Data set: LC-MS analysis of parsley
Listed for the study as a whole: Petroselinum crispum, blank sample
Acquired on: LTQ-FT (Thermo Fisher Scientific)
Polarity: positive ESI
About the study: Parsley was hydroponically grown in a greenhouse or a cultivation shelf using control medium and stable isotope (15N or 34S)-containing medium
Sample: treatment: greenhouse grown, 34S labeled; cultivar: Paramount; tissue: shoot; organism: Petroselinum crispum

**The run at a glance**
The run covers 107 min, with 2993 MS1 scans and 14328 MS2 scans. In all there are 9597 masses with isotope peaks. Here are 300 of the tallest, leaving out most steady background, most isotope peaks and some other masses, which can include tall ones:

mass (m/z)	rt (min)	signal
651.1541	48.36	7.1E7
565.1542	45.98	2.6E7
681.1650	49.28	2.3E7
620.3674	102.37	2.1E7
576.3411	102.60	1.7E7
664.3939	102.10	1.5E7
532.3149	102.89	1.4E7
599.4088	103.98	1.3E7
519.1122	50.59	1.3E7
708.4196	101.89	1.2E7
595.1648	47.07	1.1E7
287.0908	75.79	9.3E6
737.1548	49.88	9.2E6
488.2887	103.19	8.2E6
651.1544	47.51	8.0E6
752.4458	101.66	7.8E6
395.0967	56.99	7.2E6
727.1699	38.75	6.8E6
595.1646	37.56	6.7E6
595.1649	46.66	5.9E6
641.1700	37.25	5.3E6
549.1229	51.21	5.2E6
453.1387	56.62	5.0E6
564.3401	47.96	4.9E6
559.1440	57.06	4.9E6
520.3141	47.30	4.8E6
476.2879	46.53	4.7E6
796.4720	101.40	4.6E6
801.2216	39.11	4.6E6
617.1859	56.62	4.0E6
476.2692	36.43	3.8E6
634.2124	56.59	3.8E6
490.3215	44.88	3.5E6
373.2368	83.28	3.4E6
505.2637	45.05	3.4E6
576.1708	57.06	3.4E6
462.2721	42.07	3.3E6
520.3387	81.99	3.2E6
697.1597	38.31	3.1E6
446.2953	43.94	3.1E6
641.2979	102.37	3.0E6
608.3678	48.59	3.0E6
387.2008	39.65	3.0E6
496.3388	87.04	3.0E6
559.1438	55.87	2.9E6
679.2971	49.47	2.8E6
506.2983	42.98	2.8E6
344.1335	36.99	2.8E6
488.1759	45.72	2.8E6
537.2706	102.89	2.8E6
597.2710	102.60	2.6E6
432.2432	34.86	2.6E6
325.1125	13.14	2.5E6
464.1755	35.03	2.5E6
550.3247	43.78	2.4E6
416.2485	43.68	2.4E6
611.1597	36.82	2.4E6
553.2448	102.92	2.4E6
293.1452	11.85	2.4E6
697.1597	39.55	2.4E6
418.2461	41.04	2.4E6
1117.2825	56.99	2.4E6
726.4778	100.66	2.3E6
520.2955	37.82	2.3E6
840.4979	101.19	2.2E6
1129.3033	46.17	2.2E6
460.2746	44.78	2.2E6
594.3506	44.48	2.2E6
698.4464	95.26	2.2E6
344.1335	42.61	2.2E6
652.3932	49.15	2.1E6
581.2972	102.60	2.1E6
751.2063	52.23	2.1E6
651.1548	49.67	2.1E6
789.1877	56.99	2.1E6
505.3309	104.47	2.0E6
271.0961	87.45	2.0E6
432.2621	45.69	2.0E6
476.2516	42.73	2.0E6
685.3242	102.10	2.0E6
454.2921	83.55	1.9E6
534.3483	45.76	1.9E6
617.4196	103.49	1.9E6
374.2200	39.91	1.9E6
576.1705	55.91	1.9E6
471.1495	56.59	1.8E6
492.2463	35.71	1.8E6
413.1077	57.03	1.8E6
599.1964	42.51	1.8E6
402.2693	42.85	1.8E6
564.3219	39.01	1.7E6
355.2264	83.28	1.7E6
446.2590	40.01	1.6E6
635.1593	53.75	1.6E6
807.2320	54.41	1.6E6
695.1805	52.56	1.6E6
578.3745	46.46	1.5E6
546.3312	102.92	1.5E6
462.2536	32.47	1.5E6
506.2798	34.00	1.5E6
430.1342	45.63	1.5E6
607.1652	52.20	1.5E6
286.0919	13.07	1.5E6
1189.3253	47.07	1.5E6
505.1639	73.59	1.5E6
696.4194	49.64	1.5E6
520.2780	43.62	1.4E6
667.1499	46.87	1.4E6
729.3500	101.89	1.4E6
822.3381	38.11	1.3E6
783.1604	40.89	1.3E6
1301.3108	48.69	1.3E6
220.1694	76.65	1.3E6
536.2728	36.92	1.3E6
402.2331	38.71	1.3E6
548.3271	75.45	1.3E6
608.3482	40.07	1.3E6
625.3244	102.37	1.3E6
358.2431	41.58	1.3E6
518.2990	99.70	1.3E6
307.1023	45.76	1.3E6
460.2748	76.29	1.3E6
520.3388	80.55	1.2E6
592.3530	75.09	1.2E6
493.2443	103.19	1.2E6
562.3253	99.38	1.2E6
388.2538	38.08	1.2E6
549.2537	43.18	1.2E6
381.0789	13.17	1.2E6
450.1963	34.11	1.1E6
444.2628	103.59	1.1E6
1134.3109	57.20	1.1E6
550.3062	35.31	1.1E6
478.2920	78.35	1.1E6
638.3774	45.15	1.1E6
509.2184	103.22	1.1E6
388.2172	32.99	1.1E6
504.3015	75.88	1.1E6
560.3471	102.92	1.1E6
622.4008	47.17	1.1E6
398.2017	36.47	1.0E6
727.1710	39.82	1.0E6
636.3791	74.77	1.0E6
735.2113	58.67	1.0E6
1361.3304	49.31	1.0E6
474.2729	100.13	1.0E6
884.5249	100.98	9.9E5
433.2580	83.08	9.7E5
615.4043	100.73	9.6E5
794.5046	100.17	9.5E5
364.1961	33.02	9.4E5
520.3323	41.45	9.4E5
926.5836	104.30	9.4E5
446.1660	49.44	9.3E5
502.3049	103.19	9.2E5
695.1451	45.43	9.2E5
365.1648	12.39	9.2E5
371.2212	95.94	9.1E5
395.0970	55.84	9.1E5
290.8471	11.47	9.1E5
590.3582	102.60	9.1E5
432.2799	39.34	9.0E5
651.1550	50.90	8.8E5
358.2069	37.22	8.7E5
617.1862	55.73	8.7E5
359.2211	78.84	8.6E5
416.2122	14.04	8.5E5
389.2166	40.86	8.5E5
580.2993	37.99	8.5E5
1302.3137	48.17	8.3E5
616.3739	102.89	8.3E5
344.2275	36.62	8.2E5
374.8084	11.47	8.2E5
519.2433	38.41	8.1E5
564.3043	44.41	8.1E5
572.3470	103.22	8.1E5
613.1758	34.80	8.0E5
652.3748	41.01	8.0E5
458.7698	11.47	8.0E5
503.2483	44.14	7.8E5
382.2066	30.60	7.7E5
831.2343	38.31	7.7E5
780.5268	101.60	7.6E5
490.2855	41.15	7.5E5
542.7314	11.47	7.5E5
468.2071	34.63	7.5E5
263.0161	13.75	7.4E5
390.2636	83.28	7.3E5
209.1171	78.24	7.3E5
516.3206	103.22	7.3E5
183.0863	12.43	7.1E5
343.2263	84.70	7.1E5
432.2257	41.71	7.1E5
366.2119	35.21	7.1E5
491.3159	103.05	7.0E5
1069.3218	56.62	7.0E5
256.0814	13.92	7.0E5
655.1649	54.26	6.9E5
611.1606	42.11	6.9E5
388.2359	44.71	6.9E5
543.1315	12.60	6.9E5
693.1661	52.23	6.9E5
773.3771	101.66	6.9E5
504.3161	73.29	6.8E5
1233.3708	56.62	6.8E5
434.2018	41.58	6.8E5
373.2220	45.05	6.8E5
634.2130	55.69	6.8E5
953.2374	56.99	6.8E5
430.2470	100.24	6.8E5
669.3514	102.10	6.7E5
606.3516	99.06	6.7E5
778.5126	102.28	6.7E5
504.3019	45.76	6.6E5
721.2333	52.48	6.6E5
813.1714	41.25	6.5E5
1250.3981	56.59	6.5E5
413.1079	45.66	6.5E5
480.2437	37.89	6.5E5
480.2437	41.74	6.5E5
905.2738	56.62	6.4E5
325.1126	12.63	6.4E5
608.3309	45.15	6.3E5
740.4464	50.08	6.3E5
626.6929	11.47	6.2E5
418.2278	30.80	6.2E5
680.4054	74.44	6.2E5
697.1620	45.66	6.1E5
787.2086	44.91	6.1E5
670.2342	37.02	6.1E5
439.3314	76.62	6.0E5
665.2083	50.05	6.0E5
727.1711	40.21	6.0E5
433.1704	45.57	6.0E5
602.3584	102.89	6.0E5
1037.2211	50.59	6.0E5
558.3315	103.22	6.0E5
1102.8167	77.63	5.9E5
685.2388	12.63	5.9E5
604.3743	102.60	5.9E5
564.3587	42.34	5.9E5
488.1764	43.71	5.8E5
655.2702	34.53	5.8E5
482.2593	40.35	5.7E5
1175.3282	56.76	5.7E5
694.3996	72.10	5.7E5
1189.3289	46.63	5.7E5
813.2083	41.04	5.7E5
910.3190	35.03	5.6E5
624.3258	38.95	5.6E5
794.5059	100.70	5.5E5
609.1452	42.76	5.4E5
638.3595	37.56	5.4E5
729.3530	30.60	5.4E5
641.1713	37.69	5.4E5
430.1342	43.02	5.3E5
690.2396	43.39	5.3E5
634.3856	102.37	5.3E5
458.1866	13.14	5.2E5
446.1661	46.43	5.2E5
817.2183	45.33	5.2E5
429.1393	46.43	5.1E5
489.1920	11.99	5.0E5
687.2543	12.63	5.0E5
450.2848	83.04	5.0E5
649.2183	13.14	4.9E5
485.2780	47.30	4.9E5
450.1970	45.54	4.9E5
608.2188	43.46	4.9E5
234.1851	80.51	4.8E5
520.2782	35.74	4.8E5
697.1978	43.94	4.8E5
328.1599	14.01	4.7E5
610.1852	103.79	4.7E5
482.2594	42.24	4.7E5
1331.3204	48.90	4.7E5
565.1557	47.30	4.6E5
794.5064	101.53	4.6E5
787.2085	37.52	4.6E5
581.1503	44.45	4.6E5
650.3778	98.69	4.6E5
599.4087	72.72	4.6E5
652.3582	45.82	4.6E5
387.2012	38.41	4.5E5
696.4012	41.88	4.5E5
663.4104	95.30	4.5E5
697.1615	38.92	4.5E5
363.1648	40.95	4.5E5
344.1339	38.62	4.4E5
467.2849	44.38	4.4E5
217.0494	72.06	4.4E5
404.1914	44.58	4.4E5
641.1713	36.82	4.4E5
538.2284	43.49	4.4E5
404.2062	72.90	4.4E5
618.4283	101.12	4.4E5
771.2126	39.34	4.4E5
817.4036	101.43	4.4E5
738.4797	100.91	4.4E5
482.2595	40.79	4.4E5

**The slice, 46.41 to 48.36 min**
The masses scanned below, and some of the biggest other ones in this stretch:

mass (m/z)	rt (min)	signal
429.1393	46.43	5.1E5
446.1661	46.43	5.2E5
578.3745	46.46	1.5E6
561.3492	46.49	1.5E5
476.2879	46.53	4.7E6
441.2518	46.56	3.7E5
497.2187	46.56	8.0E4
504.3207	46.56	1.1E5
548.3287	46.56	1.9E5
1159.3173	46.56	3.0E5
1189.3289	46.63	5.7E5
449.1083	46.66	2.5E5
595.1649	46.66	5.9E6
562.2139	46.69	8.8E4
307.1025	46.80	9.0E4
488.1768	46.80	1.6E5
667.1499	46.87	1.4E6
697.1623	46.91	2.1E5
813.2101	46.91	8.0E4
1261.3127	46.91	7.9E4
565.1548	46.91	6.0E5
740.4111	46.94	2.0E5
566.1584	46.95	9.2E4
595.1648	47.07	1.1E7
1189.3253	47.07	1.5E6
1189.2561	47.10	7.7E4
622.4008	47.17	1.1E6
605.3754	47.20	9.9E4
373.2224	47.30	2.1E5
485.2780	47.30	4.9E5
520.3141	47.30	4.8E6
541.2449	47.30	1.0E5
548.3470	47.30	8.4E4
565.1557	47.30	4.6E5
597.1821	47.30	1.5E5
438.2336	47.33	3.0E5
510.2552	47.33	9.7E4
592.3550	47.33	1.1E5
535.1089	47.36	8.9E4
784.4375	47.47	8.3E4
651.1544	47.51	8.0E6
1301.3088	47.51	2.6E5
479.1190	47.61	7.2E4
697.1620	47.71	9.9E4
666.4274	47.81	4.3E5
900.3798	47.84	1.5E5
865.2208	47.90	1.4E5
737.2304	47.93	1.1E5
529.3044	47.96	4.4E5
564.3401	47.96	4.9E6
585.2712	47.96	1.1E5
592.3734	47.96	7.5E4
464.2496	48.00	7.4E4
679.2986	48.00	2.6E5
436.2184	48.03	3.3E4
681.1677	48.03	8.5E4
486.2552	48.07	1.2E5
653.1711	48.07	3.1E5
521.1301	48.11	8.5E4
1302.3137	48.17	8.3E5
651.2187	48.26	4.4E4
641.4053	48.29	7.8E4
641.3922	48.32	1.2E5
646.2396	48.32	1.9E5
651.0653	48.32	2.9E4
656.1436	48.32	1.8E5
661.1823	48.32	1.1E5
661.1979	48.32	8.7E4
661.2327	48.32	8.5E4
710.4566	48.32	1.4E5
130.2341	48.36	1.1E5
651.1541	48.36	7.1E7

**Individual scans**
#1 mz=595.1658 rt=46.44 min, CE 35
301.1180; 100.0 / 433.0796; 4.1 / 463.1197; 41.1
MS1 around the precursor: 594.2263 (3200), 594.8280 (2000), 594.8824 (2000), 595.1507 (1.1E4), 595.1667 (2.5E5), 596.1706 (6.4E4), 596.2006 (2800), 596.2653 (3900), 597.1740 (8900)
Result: Composition C27H31O15+; not identified further. A better scan would help confirm this. Much of the strong signal is not assigned to this ion.

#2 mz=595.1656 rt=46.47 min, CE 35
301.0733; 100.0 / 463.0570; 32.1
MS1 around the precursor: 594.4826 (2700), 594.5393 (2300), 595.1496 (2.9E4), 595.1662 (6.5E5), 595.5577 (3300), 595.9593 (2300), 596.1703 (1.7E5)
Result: Ion formula probably C27H31O15+. A better scan would help confirm this.

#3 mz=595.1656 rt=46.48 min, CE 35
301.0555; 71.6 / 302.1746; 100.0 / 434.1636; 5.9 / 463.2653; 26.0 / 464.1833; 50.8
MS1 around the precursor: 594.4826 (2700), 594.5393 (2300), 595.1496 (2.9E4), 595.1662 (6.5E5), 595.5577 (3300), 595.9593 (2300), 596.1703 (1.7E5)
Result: Ion formula probably C27H31O15+. A better scan would help confirm this.

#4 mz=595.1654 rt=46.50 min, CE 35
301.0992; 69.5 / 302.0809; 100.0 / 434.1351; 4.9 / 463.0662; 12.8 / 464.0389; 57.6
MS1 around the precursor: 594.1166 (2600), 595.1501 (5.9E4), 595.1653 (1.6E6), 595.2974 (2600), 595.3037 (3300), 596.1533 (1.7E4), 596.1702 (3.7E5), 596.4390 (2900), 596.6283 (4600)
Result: Composition C27H31O15+; not identified further. A better scan would help confirm this.

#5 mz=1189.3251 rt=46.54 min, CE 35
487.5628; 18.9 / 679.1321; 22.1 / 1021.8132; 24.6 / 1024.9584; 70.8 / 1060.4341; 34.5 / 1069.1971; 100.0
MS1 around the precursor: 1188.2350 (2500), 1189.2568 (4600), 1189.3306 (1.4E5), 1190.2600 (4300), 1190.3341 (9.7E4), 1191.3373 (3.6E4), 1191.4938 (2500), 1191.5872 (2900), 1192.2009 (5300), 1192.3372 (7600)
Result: Ion formula probably C54H61O30+. A better scan would help confirm this. Much of the strong signal is not assigned to this ion.

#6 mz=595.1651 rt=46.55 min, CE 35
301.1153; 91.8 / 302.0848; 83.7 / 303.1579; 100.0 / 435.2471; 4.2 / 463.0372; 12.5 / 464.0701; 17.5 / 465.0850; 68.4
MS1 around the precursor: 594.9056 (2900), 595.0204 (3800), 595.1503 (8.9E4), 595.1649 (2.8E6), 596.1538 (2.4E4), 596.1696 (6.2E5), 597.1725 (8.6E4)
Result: Composition C27H31O15+; not identified further. A better scan would help confirm this.

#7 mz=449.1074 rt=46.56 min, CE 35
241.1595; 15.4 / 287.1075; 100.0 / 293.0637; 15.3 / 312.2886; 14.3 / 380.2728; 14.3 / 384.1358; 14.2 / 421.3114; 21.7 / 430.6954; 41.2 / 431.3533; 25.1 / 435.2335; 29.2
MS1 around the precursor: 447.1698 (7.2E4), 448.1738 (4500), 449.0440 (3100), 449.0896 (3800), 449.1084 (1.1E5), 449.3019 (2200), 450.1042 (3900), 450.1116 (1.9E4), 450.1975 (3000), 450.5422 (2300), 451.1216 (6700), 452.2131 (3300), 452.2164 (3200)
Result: Ion formula probably C21H21O11+. A better scan would help confirm this. Much of the strong signal is not assigned to this ion.

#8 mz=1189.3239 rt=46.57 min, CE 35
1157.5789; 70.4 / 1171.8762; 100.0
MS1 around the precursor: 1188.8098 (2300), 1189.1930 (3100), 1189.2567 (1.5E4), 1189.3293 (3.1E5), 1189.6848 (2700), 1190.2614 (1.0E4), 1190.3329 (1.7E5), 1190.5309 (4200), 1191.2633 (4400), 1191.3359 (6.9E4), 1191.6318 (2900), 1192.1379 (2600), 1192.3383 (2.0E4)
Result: Ion formula probably C54H61O30+. A better scan would help confirm this. Much of the strong signal is not assigned to this ion.

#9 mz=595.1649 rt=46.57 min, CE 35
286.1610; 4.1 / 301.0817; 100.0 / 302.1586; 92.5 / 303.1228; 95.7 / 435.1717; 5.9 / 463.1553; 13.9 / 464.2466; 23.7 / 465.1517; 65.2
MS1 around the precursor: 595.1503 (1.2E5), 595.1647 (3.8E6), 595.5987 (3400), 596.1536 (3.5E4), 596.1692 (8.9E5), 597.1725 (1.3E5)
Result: Composition C27H31O15+; not identified further. A better scan would help confirm this. Much of the strong signal is not assigned to this ion.

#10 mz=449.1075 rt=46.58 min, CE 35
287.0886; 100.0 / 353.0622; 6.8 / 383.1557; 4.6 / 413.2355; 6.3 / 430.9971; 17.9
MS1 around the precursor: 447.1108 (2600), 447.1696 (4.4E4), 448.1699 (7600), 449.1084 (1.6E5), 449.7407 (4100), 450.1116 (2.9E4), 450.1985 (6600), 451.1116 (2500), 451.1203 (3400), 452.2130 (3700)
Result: Ion formula probably C21H21O11+. A better scan would help confirm this.

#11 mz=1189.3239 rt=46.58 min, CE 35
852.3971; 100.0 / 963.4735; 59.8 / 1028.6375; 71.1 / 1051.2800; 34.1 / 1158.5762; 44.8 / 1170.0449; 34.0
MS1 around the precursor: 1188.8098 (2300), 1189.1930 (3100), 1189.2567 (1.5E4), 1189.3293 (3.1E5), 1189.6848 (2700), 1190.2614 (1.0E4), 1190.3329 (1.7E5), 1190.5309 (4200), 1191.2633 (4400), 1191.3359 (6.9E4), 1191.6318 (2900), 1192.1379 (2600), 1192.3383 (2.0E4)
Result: Ion formula probably C54H61O30+. A better scan would help confirm this. Much of the strong signal is not assigned to this ion.

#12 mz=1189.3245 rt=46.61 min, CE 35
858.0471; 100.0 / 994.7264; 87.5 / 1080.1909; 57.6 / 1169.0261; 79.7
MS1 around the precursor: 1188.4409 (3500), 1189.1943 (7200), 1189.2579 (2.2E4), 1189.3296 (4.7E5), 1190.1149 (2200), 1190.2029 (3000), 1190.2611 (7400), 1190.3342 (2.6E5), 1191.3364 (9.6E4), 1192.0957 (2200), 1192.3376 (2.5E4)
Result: Ion formula probably C54H61O30+. A better scan would help confirm this. Much of the strong signal is not assigned to this ion.

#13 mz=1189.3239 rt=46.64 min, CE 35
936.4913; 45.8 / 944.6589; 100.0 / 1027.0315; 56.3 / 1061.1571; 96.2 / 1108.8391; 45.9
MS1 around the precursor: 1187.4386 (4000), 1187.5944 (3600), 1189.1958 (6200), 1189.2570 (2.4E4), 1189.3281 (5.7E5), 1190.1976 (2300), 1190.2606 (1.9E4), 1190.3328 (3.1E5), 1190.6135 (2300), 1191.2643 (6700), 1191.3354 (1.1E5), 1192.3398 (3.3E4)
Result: Ion formula probably C54H61O30+. Much of the strong signal is not assigned to this ion.

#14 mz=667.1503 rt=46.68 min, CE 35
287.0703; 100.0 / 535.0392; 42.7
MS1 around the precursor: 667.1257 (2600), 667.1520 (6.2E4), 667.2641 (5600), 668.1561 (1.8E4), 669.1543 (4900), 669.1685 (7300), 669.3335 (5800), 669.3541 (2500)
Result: Composition C29H31O18+; not identified further. A better scan would help confirm this.
Peak formulas, by exact mass:
  m/z 287.0703 C19H11O3+

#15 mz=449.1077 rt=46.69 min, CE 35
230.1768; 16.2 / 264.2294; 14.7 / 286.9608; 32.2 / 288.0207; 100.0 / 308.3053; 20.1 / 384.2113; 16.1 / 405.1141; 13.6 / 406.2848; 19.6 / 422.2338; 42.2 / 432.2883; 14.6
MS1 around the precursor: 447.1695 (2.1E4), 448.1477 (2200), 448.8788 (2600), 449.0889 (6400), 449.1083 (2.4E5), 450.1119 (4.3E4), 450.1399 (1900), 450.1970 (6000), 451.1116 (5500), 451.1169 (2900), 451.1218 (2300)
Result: Ion formula probably C21H21O11+. Much of the strong signal is not assigned to this ion.

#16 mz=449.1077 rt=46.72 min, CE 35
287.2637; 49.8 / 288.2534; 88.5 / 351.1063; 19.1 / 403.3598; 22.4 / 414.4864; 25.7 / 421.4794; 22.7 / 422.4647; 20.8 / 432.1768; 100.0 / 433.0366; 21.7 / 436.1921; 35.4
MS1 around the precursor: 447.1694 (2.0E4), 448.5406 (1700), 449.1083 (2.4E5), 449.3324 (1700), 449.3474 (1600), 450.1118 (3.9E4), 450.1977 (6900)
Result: Ion formula probably C21H21O11+. Much of the strong signal is not assigned to this ion.

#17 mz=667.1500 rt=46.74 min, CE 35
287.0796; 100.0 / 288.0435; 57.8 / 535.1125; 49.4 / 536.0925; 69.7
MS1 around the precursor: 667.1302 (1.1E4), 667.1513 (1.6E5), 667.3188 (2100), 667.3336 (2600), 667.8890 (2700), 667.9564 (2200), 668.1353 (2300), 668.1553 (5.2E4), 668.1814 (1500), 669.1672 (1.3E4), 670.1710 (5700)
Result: Composition C29H31O18+; not identified further. A better scan would help confirm this.

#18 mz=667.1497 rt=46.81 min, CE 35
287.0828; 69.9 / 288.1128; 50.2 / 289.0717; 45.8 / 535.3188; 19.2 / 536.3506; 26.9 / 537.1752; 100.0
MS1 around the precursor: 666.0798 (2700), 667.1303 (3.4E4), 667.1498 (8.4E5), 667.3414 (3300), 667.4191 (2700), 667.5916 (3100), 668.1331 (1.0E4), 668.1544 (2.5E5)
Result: Composition C29H31O18+; not identified further. A better scan would help confirm this.

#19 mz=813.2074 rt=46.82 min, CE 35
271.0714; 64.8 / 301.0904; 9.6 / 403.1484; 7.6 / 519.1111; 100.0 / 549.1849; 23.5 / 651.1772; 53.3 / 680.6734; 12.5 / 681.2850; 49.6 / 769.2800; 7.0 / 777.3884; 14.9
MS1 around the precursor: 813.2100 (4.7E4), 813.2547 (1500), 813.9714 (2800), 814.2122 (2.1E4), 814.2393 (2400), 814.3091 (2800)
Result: Ion formula probably C35H41O22+.

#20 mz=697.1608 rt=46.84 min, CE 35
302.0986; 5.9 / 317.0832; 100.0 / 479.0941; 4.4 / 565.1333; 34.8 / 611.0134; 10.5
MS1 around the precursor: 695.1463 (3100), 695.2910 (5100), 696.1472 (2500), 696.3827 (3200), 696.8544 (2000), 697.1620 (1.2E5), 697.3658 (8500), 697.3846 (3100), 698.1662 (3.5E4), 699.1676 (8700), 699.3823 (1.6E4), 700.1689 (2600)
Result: Tentative formulas, best first: C24H34N4O18P+ 0.09. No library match.

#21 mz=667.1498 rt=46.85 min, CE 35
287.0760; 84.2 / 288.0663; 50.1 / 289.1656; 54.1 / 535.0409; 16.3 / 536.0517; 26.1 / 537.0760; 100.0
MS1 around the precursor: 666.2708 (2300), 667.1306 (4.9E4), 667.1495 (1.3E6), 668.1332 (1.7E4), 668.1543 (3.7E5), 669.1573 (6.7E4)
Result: Composition C29H31O18+; not identified further. A better scan would help confirm this.

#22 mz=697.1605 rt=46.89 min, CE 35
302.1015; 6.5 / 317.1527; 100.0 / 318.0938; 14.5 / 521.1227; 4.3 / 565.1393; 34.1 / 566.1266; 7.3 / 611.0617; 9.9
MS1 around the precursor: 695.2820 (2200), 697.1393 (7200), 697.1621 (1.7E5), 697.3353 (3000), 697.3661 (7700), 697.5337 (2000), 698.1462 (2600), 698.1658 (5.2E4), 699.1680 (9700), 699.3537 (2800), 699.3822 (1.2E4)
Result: Composition C30H33O19+; not identified further. A better scan would help confirm this.
Peak formulas, by exact mass:
  m/z 317.1527 C22H21O2+
  m/z 318.0938 C13H18O9+•
  m/z 565.1393 C22H29O17+

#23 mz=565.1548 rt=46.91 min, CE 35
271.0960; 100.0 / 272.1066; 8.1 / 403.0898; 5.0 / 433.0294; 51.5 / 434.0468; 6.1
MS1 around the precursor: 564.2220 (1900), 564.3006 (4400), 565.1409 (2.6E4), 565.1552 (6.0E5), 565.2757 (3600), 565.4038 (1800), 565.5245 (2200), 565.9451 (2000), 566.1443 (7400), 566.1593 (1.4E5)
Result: Ion formula probably C26H29O14+. A better scan would help confirm this.
Chance of each structure for C26H28O14 [M+H]+:
  Schaftoside, O=c1cc(-c2ccc(O)cc2)oc2c(C3OCC(O)C(O)C3O)c(O)c(C3OC(CO)C(O)C(O)C3O)c(O)c12: 11%
  other: 89%
Peak formulas, by exact mass:
  m/z 271.0960 C16H15O4+

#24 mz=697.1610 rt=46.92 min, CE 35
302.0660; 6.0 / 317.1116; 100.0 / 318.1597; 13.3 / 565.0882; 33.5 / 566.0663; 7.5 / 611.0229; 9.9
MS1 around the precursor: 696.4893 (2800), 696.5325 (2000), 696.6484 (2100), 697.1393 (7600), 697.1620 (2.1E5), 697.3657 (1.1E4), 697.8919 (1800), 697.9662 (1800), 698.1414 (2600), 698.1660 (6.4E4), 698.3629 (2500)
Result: Composition C30H33O19+; not identified further. A better scan would help confirm this. Much of the strong signal is not assigned to this ion.

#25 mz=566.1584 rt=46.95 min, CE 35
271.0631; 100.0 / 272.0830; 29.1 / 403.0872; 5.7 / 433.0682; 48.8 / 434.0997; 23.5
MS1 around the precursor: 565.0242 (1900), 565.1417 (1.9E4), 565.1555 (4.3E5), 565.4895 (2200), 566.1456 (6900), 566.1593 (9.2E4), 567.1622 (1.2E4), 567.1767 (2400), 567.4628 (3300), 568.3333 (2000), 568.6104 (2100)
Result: Composition C26H29O14+; not identified further. The selected precursor is its M+1 isotope peak.

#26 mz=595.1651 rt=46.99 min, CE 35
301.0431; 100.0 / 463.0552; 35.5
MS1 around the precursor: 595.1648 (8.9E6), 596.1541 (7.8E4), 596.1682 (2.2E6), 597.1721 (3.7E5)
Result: Ion formula probably C27H31O15+. A better scan would help confirm this.

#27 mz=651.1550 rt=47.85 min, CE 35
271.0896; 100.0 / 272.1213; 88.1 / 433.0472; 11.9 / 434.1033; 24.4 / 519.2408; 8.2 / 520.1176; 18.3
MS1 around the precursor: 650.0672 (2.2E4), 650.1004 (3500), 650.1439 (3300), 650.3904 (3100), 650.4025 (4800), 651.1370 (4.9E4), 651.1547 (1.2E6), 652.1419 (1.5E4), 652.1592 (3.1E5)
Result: Composition C29H31O17+; not identified further. A better scan would help confirm this.

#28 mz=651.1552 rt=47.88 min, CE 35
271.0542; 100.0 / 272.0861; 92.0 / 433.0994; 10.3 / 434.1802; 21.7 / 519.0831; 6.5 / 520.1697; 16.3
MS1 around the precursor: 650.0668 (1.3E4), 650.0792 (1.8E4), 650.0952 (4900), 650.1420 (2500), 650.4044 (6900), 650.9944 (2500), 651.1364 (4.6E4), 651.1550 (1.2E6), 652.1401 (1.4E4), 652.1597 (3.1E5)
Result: Composition C29H31O17+; not identified further. A better scan would help confirm this. Much of the strong signal is not assigned to this ion.

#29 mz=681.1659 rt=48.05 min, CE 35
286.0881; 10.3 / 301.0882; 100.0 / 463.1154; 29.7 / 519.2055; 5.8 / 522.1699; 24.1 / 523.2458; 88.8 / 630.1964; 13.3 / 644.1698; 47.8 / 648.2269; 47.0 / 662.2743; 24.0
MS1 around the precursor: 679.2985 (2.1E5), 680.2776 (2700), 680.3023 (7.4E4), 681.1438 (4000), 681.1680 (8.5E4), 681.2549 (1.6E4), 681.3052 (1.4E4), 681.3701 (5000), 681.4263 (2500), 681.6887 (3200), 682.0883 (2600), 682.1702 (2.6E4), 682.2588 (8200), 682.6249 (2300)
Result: Composition C30H33O18+; not identified further. A better scan would help confirm this. Much of the strong signal is not assigned to this ion.

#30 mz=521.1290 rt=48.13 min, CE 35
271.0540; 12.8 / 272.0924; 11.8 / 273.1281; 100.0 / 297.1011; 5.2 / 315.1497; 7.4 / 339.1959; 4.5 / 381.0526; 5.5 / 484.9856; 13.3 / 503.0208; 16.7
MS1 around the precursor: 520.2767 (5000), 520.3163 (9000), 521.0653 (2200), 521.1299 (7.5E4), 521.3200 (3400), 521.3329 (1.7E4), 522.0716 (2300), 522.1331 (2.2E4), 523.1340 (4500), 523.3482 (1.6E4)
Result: No confident formula. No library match.

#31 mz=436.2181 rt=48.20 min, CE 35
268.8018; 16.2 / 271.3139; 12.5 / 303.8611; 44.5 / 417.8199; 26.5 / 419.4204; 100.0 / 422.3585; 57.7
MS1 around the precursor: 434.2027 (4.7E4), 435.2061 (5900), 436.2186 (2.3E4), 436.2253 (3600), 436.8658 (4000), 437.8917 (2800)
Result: Ion formula probably C20H30N5O6+. Much of the strong signal is not assigned to this ion.

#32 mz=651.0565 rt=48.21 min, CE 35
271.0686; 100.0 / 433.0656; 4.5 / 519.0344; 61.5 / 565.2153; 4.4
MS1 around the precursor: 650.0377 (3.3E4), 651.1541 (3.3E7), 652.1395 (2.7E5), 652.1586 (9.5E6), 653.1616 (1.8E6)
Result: Tentative formulas, best first: C25H19N2O19+ 0.08. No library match. The spectrum may be mixed.

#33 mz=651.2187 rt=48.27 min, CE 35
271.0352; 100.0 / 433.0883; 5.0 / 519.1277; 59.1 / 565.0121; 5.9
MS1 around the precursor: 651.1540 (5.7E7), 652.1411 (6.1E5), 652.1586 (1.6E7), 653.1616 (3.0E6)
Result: Tentative formulas, best first: C33H35N2O12+ 0.24. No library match. The spectrum may be mixed.

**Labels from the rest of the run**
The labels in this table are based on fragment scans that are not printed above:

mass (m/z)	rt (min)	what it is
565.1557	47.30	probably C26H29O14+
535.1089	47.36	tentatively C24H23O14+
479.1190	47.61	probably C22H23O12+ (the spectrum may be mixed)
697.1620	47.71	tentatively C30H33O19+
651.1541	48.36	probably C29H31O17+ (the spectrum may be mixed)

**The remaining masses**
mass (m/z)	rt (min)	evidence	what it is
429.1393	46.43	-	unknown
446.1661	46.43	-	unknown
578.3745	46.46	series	probably an ethoxylated polymer, one of a series 44.026 Da apart in neutral mass
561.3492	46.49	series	probably an ethoxylated polymer, one of a series 44.026 Da apart in neutral mass
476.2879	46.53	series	probably an ethoxylated polymer, one of a series 44.026 Da apart in neutral mass
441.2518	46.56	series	probably an ethoxylated polymer, one of a series 44.026 Da apart in neutral mass
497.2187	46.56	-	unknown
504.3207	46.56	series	probably an ethoxylated polymer, one of a series 44.026 Da apart in neutral mass
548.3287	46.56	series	probably an ethoxylated polymer, one of a series 44.026 Da apart in neutral mass
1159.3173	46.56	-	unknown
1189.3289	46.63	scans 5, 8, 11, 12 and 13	tentatively C54H61O30+ (the spectrum may be mixed)
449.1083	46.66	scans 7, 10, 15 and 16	tentatively C21H21O11+ (the spectrum may be mixed)
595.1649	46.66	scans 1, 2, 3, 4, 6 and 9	probably C27H31O15+ (the spectrum may be mixed)
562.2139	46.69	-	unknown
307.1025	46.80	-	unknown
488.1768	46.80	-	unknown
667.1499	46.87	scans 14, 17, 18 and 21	probably C29H31O18+
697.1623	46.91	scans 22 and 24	probably C30H33O19+
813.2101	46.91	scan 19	tentatively C35H41O22+
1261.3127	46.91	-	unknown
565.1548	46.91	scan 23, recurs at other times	tentatively C26H29O14+ (perhaps background, or a peak's tail)
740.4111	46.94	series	probably an ethoxylated polymer, one of a series 44.026 Da apart in neutral mass
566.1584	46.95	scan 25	perhaps an isotope peak of C26H29O14+
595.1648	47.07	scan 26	tentatively C27H31O15+
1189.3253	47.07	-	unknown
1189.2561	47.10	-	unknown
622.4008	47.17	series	probably an ethoxylated polymer, one of a series 44.026 Da apart in neutral mass
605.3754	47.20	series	probably an ethoxylated polymer, one of a series 44.026 Da apart in neutral mass
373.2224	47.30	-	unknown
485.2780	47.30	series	probably an ethoxylated polymer, one of a series 44.026 Da apart in neutral mass
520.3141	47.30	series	probably an ethoxylated polymer, one of a series 44.026 Da apart in neutral mass
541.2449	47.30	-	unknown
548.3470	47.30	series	probably an ethoxylated polymer, one of a series 44.026 Da apart in neutral mass
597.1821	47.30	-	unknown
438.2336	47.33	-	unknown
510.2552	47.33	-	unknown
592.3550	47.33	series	probably an ethoxylated polymer, one of a series 44.026 Da apart in neutral mass
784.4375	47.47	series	probably an ethoxylated polymer, one of a series 44.026 Da apart in neutral mass
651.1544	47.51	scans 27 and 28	probably C29H31O17+
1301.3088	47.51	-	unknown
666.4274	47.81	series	probably an ethoxylated polymer, one of a series 44.026 Da apart in neutral mass
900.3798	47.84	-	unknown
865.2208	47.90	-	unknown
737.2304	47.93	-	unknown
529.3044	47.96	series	probably an ethoxylated polymer, one of a series 44.026 Da apart in neutral mass
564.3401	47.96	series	probably an ethoxylated polymer, one of a series 44.026 Da apart in neutral mass
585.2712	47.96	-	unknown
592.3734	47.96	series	probably an ethoxylated polymer, one of a series 44.026 Da apart in neutral mass
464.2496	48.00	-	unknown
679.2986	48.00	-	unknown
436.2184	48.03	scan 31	tentatively C20H30N5O6+ (the spectrum may be mixed)
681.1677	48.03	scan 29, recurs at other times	probably C30H33O18+ (the spectrum may be mixed) (perhaps background, or a peak's tail)
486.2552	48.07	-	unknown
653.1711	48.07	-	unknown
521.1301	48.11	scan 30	unknown
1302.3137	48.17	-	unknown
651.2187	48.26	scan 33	unknown
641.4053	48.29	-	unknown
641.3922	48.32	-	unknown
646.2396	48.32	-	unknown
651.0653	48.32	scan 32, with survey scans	probably an isotope peak of 650.0533
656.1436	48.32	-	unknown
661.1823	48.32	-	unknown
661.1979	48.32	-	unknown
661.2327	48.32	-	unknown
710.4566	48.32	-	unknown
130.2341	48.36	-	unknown